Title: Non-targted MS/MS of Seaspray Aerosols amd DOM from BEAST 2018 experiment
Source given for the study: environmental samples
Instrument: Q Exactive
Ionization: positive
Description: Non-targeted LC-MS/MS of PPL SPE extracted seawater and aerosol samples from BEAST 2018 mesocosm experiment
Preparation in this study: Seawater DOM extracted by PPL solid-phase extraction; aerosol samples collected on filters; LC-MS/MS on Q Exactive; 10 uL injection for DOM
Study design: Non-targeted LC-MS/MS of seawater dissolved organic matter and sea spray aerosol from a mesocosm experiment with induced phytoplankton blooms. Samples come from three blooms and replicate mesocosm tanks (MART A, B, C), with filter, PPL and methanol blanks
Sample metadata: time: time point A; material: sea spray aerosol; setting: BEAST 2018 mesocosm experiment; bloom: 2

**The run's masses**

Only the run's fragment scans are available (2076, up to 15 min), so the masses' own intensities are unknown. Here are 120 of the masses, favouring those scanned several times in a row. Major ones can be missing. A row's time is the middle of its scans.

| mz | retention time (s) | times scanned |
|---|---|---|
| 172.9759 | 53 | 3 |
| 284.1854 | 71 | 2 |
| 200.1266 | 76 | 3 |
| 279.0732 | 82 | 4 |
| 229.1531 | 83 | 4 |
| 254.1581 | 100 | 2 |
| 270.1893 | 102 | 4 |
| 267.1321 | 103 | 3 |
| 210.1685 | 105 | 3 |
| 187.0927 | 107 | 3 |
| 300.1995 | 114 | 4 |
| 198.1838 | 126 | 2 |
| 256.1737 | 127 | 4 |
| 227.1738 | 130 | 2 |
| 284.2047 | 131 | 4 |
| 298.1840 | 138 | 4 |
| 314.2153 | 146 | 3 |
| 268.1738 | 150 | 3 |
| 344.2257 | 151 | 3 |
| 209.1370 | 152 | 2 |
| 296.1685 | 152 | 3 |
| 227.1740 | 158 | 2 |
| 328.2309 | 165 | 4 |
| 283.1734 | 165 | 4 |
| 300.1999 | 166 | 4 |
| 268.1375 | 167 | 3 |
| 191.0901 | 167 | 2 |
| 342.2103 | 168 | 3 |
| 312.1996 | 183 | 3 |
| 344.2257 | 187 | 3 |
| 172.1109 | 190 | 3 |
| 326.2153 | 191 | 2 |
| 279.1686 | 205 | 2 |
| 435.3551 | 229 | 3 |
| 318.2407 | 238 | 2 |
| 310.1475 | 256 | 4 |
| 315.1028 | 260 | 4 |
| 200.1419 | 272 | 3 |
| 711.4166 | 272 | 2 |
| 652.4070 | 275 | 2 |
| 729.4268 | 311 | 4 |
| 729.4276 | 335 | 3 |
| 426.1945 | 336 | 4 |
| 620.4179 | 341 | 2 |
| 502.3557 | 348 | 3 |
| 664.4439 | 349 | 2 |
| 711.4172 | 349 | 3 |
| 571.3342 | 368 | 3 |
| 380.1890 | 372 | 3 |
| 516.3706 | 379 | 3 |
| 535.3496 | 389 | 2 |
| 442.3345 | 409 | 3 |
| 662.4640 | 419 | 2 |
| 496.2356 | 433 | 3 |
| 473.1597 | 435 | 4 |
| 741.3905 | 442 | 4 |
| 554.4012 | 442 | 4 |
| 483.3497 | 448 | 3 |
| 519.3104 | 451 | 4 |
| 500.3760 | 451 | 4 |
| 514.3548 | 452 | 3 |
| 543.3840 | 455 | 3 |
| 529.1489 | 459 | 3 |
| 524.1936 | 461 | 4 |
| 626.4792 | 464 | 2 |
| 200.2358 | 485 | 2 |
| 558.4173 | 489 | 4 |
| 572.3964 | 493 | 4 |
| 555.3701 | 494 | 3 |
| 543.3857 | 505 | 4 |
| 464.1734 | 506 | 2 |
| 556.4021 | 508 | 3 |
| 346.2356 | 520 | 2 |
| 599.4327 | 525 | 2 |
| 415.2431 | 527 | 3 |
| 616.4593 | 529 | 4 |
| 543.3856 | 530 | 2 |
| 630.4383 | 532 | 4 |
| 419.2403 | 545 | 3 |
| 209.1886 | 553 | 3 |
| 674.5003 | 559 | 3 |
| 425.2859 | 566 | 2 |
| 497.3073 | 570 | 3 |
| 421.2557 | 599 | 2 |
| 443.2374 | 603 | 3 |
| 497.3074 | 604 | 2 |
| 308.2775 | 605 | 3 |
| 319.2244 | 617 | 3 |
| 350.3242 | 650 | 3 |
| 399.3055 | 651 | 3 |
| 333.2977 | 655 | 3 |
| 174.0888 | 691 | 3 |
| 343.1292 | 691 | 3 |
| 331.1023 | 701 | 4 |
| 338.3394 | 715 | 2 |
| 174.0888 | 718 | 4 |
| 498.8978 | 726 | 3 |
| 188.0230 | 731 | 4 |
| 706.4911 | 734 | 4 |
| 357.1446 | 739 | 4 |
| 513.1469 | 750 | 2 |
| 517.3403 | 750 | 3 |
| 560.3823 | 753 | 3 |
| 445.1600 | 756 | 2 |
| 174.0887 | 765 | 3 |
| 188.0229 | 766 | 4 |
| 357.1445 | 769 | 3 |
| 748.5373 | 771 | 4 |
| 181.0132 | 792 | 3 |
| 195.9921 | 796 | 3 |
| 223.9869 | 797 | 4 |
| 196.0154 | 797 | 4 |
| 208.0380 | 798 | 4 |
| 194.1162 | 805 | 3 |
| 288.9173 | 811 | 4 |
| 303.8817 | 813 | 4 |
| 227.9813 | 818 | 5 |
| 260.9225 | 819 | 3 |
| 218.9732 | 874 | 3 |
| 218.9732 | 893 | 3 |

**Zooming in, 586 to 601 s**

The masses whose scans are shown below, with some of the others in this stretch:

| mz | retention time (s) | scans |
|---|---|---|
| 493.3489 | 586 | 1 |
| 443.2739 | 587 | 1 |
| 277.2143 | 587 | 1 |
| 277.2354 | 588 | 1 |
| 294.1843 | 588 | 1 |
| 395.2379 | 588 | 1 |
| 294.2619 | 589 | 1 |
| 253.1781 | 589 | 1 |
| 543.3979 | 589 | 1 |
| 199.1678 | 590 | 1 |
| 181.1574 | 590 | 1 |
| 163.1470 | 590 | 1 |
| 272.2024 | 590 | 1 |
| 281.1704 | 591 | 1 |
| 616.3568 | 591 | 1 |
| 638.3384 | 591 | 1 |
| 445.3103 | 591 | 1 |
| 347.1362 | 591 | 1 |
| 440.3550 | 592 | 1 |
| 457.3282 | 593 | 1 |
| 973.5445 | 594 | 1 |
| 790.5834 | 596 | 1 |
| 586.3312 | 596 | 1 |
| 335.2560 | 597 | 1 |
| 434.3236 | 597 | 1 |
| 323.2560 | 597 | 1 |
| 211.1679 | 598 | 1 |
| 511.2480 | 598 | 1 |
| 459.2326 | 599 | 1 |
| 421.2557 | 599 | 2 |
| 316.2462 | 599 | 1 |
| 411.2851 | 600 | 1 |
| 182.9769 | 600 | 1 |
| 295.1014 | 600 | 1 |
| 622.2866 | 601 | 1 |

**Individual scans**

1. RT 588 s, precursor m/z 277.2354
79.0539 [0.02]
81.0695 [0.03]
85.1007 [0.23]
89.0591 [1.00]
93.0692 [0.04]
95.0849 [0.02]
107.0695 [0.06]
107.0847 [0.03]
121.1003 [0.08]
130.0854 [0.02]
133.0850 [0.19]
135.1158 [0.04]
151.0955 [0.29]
Likely 2-[2-(2-nonoxyethoxy)ethoxy]ethanol, CCCCCCCCCOCCOCCOCCO (C15H32O4, [M+H]+). Estimated probability 0.73.
Peak assignments:
- 151.0955: C6H15O4+ (*OCCOCCOCCO)
- 135.1158: C10H15+
- 121.1003: C9H13+
- 107.0695: C4H11O3+ (*OCCOCCO)
- 85.1007: C6H13+ (*CCCCCC)
Possible structures for C15H32O4 [M+H]+ (probability):
- 2-[2-(2-nonoxyethoxy)ethoxy]ethanol, CCCCCCCCCOCCOCCOCCO (73%)
- 2-[2-[2-(2-methyloctoxy)ethoxy]ethoxy]ethanol, CCCCCCC(C)COCCOCCOCCO (3%)
- other (24%)

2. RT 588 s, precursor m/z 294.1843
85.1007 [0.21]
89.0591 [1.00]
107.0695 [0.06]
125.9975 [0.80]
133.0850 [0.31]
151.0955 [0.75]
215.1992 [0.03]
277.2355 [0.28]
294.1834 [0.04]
Ion formula C15H29NNaOS+; adduct and structure open. Another ion of the same compound would help confirm this. Estimated probability 0.95.
Peak assignments:
- 294.1834: C15H29NNaOS+ (precursor)
- 125.9975: C3H5NNaOS+
- 85.1007: C6H13+

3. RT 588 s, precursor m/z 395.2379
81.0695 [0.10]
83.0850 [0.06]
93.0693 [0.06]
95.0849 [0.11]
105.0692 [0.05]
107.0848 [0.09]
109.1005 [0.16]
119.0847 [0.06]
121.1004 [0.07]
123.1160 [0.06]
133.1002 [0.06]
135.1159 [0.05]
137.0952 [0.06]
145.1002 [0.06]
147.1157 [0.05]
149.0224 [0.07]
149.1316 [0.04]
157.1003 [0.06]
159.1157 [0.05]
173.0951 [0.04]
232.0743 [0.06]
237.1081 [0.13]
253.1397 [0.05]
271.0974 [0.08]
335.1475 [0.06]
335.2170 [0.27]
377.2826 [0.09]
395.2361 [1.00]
C20H36NaO6+; most likely C20H36O6 as [M+Na]+. No structure assigned. Another ion of the same compound would help confirm this. Estimated probability 0.85.
Peak assignments:
- 395.2361: C20H36NaO6+ (precursor)
- 335.2170: C18H32NaO4+
- 253.1397: C12H22NaO4+
- 237.1081: C11H18NaO4+
- 173.0951: C12H13O+
- 159.1157: C12H15+
- 157.1003: C12H13+
- 149.1316: C11H17+
- 149.0224: C8H5O3+
- 147.1157: C11H15+
- 145.1002: C11H13+
- 137.0952: C9H13O+
- 135.1159: C10H15+
- 133.1002: C10H13+
- 123.1160: C9H15+
- 121.1004: C9H13+
- 119.0847: C9H11+
- 109.1005: C8H13+
- 107.0848: C8H11+
- 105.0692: C8H9+
- 95.0849: C7H11+
- 93.0693: C7H9+
- 83.0850: C6H11+
- 81.0695: C6H9+

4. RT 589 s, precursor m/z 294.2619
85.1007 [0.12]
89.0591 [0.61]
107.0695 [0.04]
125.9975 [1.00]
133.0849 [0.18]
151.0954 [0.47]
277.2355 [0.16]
Comes out with scan 1, and together they fit one molecule, C15H32O4, as [M+H]+ there and [M+NH4]+ here. So this ion is probably C15H36NO4+.
Peak assignments:
- 277.2355: C15H33O4+
- 151.0954: C6H15O4+
- 107.0695: C4H11O3+
- 85.1007: C6H13+
Possible structures for C15H32O4 [M+NH4]+ (probability):
- 2-[2-(2-nonoxyethoxy)ethoxy]ethanol, CCCCCCCCCOCCOCCOCCO (45%)
- 2-[2-[2-(7-methyloctoxy)ethoxy]ethoxy]ethanol, CC(C)CCCCCCOCCOCCOCCO (4%)
- other (51%)

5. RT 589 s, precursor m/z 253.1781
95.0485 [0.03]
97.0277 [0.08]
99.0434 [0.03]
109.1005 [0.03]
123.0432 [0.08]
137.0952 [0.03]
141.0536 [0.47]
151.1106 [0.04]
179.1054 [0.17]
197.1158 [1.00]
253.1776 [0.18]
C15H25O3+; most likely C15H24O3 as [M+H]+. No structure assigned. Estimated probability 0.93.
Peak assignments:
- 253.1776: C15H25O3+ (precursor)
- 197.1158: C11H17O3+
- 179.1054: C11H15O2+
- 141.0536: C7H9O3+
- 123.0432: C7H7O2+
- 97.0277: C5H5O2+
Possible structures for C15H24O3 [M+H]+ (probability):
- 5,7-ditert-butyl-8-oxabicyclo[3.2.1]octane-3,6-dione, CC(C)(C)C1C(=O)C2(C(C)(C)C)CC(=O)CC1O2 (9%)
- CC(C)(C)CC(=O)C=CC=CC(=O)OC(C)(C)C (in silico) (4%)
- other (87%)

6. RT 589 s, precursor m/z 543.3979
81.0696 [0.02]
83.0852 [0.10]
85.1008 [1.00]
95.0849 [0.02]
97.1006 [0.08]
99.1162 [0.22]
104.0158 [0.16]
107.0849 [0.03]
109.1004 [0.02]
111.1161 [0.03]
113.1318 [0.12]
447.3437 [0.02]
Low-mass fragments fit 113.1318 C8H17+, 99.1162 C7H15+, 97.1006 C7H13+, 85.1008 C6H13+, 83.0852 C6H11+. Formula candidates: C30H59N2O2S2+ 0.31; C32H56NaO5+ 0.15.

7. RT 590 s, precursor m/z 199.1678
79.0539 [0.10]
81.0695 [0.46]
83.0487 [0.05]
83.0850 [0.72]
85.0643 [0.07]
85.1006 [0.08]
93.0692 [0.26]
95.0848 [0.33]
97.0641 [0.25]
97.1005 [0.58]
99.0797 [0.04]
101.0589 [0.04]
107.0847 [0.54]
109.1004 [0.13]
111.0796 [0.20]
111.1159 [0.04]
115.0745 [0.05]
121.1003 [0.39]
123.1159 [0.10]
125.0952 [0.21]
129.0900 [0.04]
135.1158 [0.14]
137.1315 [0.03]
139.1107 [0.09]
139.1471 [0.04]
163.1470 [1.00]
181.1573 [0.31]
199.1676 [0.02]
[M+H]+ of C12H22O2; best candidate, uncertain: 5-Dodecanolide, CCCCCCCC1CCCC(=O)O1. Estimated probability 0.61.
Peak assignments:
- 199.1676: C12H23O2+ (precursor)
- 181.1573: C12H21O+
- 163.1470: C12H19+
- 139.1107: C9H15O+
- 135.1158: C10H15+
- 125.0952: C8H13O+
- 123.1159: C9H15+
- 121.1003: C9H13+
- 115.0745: C6H11O2+
- 111.1159: C8H15+
- 111.0796: C7H11O+
- 109.1004: C8H13+
- 107.0847: C8H11+
- 97.1005: C7H13+
- 97.0641: C6H9O+
- 95.0848: C7H11+
- 93.0692: C7H9+
- 85.1006: C6H13+
- 85.0643: C5H9O+
- 83.0850: C6H11+
- 83.0487: C5H7O+
- 81.0695: C6H9+
- 79.0539: C6H7+
Possible structures for C12H22O2 [M+H]+ (probability):
- 5-Dodecanolide, CCCCCCCC1CCCC(=O)O1 (61%)
- gamma-Dodecalactone, CCCCCCCCC1CCC(=O)O1 (5%)
- 7-Hexyloxepan-2-one, CCCCCCC1CCCCC(=O)O1 (5%)
- other (29%)

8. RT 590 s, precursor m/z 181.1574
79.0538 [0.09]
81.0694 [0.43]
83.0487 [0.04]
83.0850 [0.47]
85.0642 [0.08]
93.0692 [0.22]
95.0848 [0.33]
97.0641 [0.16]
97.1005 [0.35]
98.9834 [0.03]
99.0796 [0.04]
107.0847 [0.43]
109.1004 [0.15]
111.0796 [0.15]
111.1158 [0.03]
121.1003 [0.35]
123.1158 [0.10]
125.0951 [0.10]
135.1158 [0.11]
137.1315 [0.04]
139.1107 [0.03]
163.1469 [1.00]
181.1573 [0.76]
Appears at about the same time as scan 7, and the two masses fit one molecule, C12H22O2, as [M+H]+ there and [M+H-H2O]+ here. The ion is then C12H21O+.
Peak assignments:
- 181.1573: C12H21O+ (precursor)
- 163.1469: C12H19+
- 137.1315: C10H17+
- 135.1158: C10H15+
- 125.0951: C8H13O+
- 123.1158: C9H15+
- 121.1003: C9H13+
- 111.0796: C7H11O+
- 109.1004: C8H13+
- 107.0847: C8H11+
- 97.1005: C7H13+
- 97.0641: C6H9O+
- 95.0848: C7H11+
- 93.0692: C7H9+
- 85.0642: C5H9O+
- 83.0850: C6H11+
- 81.0694: C6H9+
- 79.0538: C6H7+

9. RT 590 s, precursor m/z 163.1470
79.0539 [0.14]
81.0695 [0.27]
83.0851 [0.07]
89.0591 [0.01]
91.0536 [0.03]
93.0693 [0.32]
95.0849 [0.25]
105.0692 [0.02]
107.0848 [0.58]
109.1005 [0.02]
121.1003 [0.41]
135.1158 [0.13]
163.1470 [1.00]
Elutes with scan 7, and together they fit one molecule, C12H22O2, as [M+H]+ there and [M+H-2H2O]+ here. So this ion is probably C12H19+.
Peak assignments:
- 163.1470: C12H19+ (precursor)
- 135.1158: C10H15+
- 121.1003: C9H13+
- 107.0848: C8H11+
- 95.0849: C7H11+
- 93.0693: C7H9+
- 91.0536: C7H7+
- 83.0851: C6H11+
- 81.0695: C6H9+
- 79.0539: C6H7+

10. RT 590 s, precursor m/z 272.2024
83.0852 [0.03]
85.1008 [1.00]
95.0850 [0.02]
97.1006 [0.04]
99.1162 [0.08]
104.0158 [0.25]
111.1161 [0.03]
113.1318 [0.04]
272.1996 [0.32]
C15H30NOS+; most likely C15H29NOS as [M+H]+. No structure assigned. Estimated probability 0.73.
Peak assignments:
- 272.1996: C15H30NOS+ (precursor)
- 104.0158: C3H6NOS+
- 99.1162: C7H15+
- 85.1008: C6H13+

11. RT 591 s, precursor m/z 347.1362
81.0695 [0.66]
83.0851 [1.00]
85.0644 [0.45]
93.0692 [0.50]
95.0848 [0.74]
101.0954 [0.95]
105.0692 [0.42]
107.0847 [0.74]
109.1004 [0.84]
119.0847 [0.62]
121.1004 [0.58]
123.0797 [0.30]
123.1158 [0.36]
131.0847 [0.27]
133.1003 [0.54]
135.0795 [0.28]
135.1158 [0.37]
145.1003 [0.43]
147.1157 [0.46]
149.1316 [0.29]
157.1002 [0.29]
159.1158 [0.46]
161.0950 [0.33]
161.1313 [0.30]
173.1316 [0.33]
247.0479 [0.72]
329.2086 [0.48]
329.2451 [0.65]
Low-mass fragments fit 173.1316 C13H17+, 161.1313 C12H17+, 159.1158 C12H15+, 157.1002 C12H13+, 149.1316 C11H17+, 147.1157 C11H15+, 145.1003 C11H13+, 135.1158 C10H15+, 135.0795 C9H11O+, 133.1003 C10H13+, 131.0847 C10H11+, 123.1158 C9H15+, 123.0797 C8H11O+, 121.1004 C9H13+, 119.0847 C9H11+, 109.1004 C8H13+, 107.0847 C8H11+, 105.0692 C8H9+, 101.0954 C6H13O+, 95.0848 C7H11+, 93.0692 C7H9+, 85.0644 C5H9O+, 83.0851 C6H11+, 81.0695 C6H9+. Formula candidates: C21H19N2O3+ 0.39; C12H29O7P2+ 0.29.

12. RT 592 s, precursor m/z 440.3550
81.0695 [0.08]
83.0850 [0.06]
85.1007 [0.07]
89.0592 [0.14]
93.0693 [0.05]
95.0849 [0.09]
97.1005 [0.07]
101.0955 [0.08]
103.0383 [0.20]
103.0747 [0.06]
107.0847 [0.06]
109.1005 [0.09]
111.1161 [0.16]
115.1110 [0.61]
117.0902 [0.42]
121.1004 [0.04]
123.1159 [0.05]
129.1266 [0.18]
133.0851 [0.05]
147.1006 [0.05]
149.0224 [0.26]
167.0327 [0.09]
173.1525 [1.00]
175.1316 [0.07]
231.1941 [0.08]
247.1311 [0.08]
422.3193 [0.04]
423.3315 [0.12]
C22H50NO7+; most likely C22H46O7 as [M+NH4]+. No structure assigned. Estimated probability 0.96. Class: Organooxygen compounds.
Peak assignments:
- 231.1941: C13H27O3+
- 175.1316: C9H19O3+
- 173.1525: C10H21O2+
- 147.1006: C7H15O3+
- 133.0851: C6H13O3+
- 129.1266: C8H17O+
- 123.1159: C9H15+
- 121.1004: C9H13+
- 117.0902: C6H13O2+
- 115.1110: C7H15O+
- 111.1161: C8H15+
- 109.1005: C8H13+
- 107.0847: C8H11+
- 103.0747: C5H11O2+
- 103.0383: C4H7O3+
- 101.0955: C6H13O+
- 97.1005: C7H13+
- 95.0849: C7H11+
- 93.0693: C7H9+
- 89.0592: C4H9O2+
- 85.1007: C6H13+
- 83.0850: C6H11+
- 81.0695: C6H9+
Possible structures for C22H46O7 [M+NH4]+ (probability):
- CCCCOCC(C)OCC(C)OCC(C)OCC(C)OCC(C)OCC(C)O (24%)
- CCCCOC(C)COC(C)COC(C)COC(C)COC(C)COC(C)CO (7%)
- other (69%)

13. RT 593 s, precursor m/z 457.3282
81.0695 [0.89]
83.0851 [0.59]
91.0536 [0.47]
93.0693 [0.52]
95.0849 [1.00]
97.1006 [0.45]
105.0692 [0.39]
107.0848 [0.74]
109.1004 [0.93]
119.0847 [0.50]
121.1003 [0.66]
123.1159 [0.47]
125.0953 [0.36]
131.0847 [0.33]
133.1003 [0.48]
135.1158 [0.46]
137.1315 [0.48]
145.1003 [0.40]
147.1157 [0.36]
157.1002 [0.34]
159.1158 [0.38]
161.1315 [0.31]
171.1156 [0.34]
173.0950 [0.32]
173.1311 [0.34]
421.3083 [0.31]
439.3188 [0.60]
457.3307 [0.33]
Ion formula C29H45O4+; adduct and structure open. Estimated probability 0.99.
Peak assignments:
- 457.3307: C29H45O4+ (precursor)
- 439.3188: C29H43O3+
- 421.3083: C29H41O2+
- 173.1311: C13H17+
- 173.0950: C12H13O+
- 171.1156: C13H15+
- 161.1315: C12H17+
- 159.1158: C12H15+
- 157.1002: C12H13+
- 147.1157: C11H15+
- 145.1003: C11H13+
- 137.1315: C10H17+
- 135.1158: C10H15+
- 133.1003: C10H13+
- 131.0847: C10H11+
- 125.0953: C8H13O+
- 123.1159: C9H15+
- 121.1003: C9H13+
- 119.0847: C9H11+
- 109.1004: C8H13+
- 107.0848: C8H11+
- 105.0692: C8H9+
- 97.1006: C7H13+
- 95.0849: C7H11+
- 93.0693: C7H9+
- 91.0536: C7H7+
- 83.0851: C6H11+
- 81.0695: C6H9+

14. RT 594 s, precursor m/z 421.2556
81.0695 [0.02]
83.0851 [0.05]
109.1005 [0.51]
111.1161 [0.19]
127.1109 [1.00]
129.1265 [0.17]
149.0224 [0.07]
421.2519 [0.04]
Ion formula C24H37O6+; adduct and structure open. Estimated probability 0.94.
Peak assignments:
- 421.2519: C24H37O6+ (precursor)
- 149.0224: C8H5O3+
- 129.1265: C8H17O+
- 127.1109: C8H15O+
- 111.1161: C8H15+
- 109.1005: C8H13+
- 83.0851: C6H11+

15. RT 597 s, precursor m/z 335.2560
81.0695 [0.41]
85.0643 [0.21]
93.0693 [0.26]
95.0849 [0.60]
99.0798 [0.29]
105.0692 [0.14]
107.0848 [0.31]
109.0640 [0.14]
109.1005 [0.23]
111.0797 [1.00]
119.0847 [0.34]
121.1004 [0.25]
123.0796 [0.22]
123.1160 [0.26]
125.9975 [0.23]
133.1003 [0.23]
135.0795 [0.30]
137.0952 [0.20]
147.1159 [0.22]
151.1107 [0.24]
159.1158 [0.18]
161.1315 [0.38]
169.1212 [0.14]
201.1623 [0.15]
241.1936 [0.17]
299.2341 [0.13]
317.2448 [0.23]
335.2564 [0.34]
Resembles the [M+H]+ spectrum of Dihydrotestosterone (CC12CCC3C(CCC4CC(=O)CCC43C)C1CCC2O, m/z 291.2319); the precursor differs by +C2H4O. Ion C21H35O3+, neutral C21H34O3. The link is tentative.
Peak assignments:
- 335.2564: C21H35O3+ (precursor)
- 317.2448: C21H33O2+
- 299.2341: C21H31O+
- 201.1623: C15H21+
- 161.1315: C12H17+
- 159.1158: C12H15+
- 151.1107: C10H15O+
- 147.1159: C11H15+
- 137.0952: C9H13O+
- 135.0795: C9H11O+
- 133.1003: C10H13+
- 123.1160: C9H15+
- 123.0796: C8H11O+
- 121.1004: C9H13+
- 119.0847: C9H11+
- 111.0797: C7H11O+
- 109.1005: C8H13+
- 107.0848: C8H11+
- 105.0692: C8H9+
- 99.0798: C6H11O+
- 95.0849: C7H11+
- 93.0693: C7H9+
- 85.0643: C5H9O+
- 81.0695: C6H9+

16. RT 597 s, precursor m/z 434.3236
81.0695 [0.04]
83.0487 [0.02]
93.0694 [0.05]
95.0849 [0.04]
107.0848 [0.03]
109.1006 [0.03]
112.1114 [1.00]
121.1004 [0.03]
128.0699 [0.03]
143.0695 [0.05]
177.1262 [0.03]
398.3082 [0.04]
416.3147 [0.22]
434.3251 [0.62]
Ion formula C26H44NO4+; adduct and structure open. Estimated probability 1.00. Class: Steroids and steroid derivatives.
Peak assignments:
- 434.3251: C26H44NO4+ (precursor)
- 143.0695: C7H11O3+
- 112.1114: C7H14N+
- 95.0849: C7H11+
- 93.0694: C7H9+
- 81.0695: C6H9+

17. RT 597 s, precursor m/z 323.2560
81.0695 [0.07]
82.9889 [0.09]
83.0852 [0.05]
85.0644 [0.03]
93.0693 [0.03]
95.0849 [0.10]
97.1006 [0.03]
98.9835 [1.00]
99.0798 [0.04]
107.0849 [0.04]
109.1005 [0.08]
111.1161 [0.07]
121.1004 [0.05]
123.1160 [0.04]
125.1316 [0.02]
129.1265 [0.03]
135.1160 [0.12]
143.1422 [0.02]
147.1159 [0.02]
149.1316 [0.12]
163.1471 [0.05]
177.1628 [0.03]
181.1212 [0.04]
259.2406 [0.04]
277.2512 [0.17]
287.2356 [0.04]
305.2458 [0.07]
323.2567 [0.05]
Ion formula C20H35O3+; adduct and structure open. Much of the strong signal is not assigned to this ion.

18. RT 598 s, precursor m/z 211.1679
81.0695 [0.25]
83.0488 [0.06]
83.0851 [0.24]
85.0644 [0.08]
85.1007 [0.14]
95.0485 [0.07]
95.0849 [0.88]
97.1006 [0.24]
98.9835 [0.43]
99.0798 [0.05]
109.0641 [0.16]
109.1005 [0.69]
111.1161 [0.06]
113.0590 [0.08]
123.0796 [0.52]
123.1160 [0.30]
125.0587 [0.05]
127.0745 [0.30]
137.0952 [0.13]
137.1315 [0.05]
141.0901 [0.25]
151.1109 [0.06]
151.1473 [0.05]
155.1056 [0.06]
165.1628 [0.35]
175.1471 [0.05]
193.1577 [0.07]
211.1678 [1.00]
C13H23O2+; most likely C13H22O2 as [M+H]+. No structure assigned. Estimated probability 0.99.
Peak assignments:
- 211.1678: C13H23O2+ (precursor)
- 193.1577: C13H21O+
- 175.1471: C13H19+
- 165.1628: C12H21+
- 155.1056: C9H15O2+
- 151.1473: C11H19+
- 151.1109: C10H15O+
- 141.0901: C8H13O2+
- 137.1315: C10H17+
- 137.0952: C9H13O+
- 127.0745: C7H11O2+
- 125.0587: C7H9O2+
- 123.1160: C9H15+
- 123.0796: C8H11O+
- 113.0590: C6H9O2+
- 111.1161: C8H15+
- 109.1005: C8H13+
- 109.0641: C7H9O+
- 99.0798: C6H11O+
- 97.1006: C7H13+
- 95.0849: C7H11+
- 95.0485: C6H7O+
- 85.1007: C6H13+
- 85.0644: C5H9O+
- 83.0851: C6H11+
- 83.0488: C5H7O+
- 81.0695: C6H9+

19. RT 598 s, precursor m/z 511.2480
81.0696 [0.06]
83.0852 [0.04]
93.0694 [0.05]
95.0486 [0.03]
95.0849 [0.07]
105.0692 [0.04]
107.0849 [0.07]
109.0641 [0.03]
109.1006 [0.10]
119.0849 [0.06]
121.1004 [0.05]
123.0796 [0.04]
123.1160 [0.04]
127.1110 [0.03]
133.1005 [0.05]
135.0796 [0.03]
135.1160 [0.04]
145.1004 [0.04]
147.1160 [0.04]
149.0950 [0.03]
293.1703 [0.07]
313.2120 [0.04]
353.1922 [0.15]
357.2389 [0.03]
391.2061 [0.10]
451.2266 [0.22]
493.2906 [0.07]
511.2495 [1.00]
C24H40NaO10+; most likely C24H40O10 as [M+Na]+. No structure assigned. Estimated probability 0.97.
Peak assignments:
- 511.2495: C24H40NaO10+ (precursor)
- 451.2266: C22H36NaO8+
- 391.2061: C20H32NaO6+
- 313.2120: C19H30NaO2+
- 293.1703: C15H26NaO4+
- 149.0950: C10H13O+
- 147.1160: C11H15+
- 145.1004: C11H13+
- 135.1160: C10H15+
- 135.0796: C9H11O+
- 133.1005: C10H13+
- 127.1110: C8H15O+
- 123.1160: C9H15+
- 123.0796: C8H11O+
- 121.1004: C9H13+
- 119.0849: C9H11+
- 109.1006: C8H13+
- 109.0641: C7H9O+
- 107.0849: C8H11+
- 105.0692: C8H9+
- 95.0849: C7H11+
- 95.0486: C6H7O+
- 93.0694: C7H9+
- 83.0852: C6H11+
- 81.0696: C6H9+

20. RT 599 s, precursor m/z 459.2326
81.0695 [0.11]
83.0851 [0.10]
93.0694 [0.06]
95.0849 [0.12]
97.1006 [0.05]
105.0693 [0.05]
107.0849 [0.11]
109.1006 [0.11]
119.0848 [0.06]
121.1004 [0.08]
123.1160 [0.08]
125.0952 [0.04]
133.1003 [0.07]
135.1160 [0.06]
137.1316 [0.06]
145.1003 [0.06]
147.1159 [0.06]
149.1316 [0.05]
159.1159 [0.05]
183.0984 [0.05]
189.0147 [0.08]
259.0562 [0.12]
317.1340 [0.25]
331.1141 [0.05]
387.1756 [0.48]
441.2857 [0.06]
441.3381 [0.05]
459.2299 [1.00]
C24H36NaO7+; most likely C24H36O7 as [M+Na]+. No structure assigned. Estimated probability 0.79.
Peak assignments:
- 459.2299: C24H36NaO7+ (precursor)
- 387.1756: C20H28NaO6+
- 317.1340: C16H22NaO5+
- 259.0562: C12H12NaO5+
- 189.0147: C8H6NaO4+
- 183.0984: C8H16NaO3+
- 159.1159: C12H15+
- 149.1316: C11H17+
- 147.1159: C11H15+
- 145.1003: C11H13+
- 137.1316: C10H17+
- 135.1160: C10H15+
- 133.1003: C10H13+
- 125.0952: C8H13O+
- 123.1160: C9H15+
- 121.1004: C9H13+
- 119.0848: C9H11+
- 109.1006: C8H13+
- 107.0849: C8H11+
- 105.0693: C8H9+
- 97.1006: C7H13+
- 95.0849: C7H11+
- 93.0694: C7H9+
- 83.0851: C6H11+
- 81.0695: C6H9+

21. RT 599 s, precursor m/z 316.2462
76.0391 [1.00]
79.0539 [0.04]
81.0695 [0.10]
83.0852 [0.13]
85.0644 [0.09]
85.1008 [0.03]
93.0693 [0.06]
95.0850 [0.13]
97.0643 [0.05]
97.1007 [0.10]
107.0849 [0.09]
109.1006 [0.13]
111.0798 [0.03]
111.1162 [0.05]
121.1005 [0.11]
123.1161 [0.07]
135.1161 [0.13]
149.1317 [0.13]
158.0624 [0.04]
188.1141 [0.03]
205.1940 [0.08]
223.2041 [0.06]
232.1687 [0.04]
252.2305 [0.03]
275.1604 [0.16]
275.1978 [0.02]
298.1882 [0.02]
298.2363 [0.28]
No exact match. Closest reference: 3-hydroxytetradecanoyl glycine, CCCCCCCCCCCC(O)CC(=O)NCC(=O)O ([M+H]+ 302.2326), shifted by +14.0157 (+CH2). Likely C17H33NO4, observed as [M+H]+. Likely change: one more CH2 (methylated form or homolog). The formula is firmer than the structure.
Peak assignments:
- 298.2363: C17H32NO3+
- 252.2305: C16H30NO+
- 223.2041: C15H27O+
- 205.1940: C15H25+
- 149.1317: C11H17+
- 135.1161: C10H15+
- 123.1161: C9H15+
- 121.1005: C9H13+
- 111.1162: C8H15+
- 111.0798: C7H11O+
- 109.1006: C8H13+
- 107.0849: C8H11+
- 97.1007: C7H13+
- 97.0643: C6H9O+
- 95.0850: C7H11+
- 93.0693: C7H9+
- 85.1008: C6H13+
- 85.0644: C5H9O+
- 83.0852: C6H11+
- 81.0695: C6H9+
- 79.0539: C6H7+
- 76.0391: C2H6NO2+

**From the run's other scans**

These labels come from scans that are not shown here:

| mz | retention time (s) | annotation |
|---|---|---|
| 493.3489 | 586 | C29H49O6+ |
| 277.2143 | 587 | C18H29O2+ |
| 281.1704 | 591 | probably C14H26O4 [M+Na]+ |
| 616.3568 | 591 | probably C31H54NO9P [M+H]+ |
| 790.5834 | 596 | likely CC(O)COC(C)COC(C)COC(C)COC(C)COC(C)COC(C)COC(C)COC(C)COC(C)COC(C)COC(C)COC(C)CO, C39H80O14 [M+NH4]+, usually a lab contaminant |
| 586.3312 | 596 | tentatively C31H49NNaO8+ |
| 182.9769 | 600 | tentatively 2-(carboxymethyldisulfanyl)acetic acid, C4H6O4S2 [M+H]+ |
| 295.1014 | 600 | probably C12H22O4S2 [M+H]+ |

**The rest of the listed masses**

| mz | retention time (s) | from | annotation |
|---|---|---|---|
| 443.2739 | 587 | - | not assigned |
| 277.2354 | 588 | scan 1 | likely 2-[2-(2-nonoxyethoxy)ethoxy]ethanol, C15H32O4 [M+H]+, usually a lab contaminant |
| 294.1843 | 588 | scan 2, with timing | probably [M+Na]+ of the molecule that gives 272.2024 (C15H29NOS) |
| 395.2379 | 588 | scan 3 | probably C20H36O6 [M+Na]+ |
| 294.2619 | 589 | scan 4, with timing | probably [M+NH4]+ of the molecule that gives 277.2354 (likely 2-[2-(2-nonoxyethoxy)ethoxy]ethanol), usually a lab contaminant |
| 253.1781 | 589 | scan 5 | probably C15H24O3 [M+H]+ |
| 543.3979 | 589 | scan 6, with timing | probably [2M+H]+ of the molecule that gives 272.2024 (C15H29NOS) |
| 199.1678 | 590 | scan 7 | tentatively 5-Dodecanolide, C12H22O2 [M+H]+ |
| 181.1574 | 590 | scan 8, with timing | probably [M+H-H2O]+ of the molecule that gives 199.1678 (tentatively 5-Dodecanolide) |
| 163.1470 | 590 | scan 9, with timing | probably [M+H-2H2O]+ of the molecule that gives 199.1678 (tentatively 5-Dodecanolide) |
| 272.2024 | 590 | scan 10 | probably C15H29NOS [M+H]+ |
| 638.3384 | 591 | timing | probably [M+Na]+ of the molecule that gives 616.3568 (C31H54NO9P) |
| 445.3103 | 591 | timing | probably [M+Na]+ of the molecule that gives 440.3550 (C22H46O7) |
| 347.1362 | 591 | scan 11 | not assigned |
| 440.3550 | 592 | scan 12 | probably C22H46O7 [M+NH4]+ |
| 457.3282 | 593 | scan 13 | C29H45O4+ |
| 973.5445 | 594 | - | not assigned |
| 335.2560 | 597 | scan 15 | probably C21H34O3 [M+H]+ |
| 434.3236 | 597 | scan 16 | C26H44NO4+ |
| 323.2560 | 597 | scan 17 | probably C20H35O3+ (the spectrum may be mixed) |
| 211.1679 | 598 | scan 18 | probably C13H22O2 [M+H]+ |
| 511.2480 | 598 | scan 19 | probably C24H40O10 [M+Na]+ |
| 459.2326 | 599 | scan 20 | probably C24H36O7 [M+Na]+ |
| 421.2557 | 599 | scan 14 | C24H37O6+ |
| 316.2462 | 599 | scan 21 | probably C17H33NO4 [M+H]+ |
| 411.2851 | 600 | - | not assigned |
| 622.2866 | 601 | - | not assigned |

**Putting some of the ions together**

- At 588 s, 2 masses probably come from one molecule, likely 2-[2-(2-nonoxyethoxy)ethoxy]ethanol (C15H32O4), usually a lab contaminant: 277.2354 [M+H]+ and 294.2619 [M+NH4]+.
- At 590 s, 3 masses probably come from one molecule, tentatively 5-Dodecanolide (C12H22O2): 199.1678 [M+H]+, 181.1574 [M+H-H2O]+ and 163.1470 [M+H-2H2O]+.
- At 590 s, 3 masses probably come from one molecule, C15H29NOS: 272.2024 [M+H]+, 294.1843 [M+Na]+ and 543.3979 [2M+H]+.
- At 591 s, 2 masses probably come from one molecule, C31H54NO9P: 616.3568 [M+H]+ and 638.3384 [M+Na]+.
- At 592 s, 2 masses probably come from one molecule, C22H46O7: 440.3550 [M+NH4]+ and 445.3103 [M+Na]+.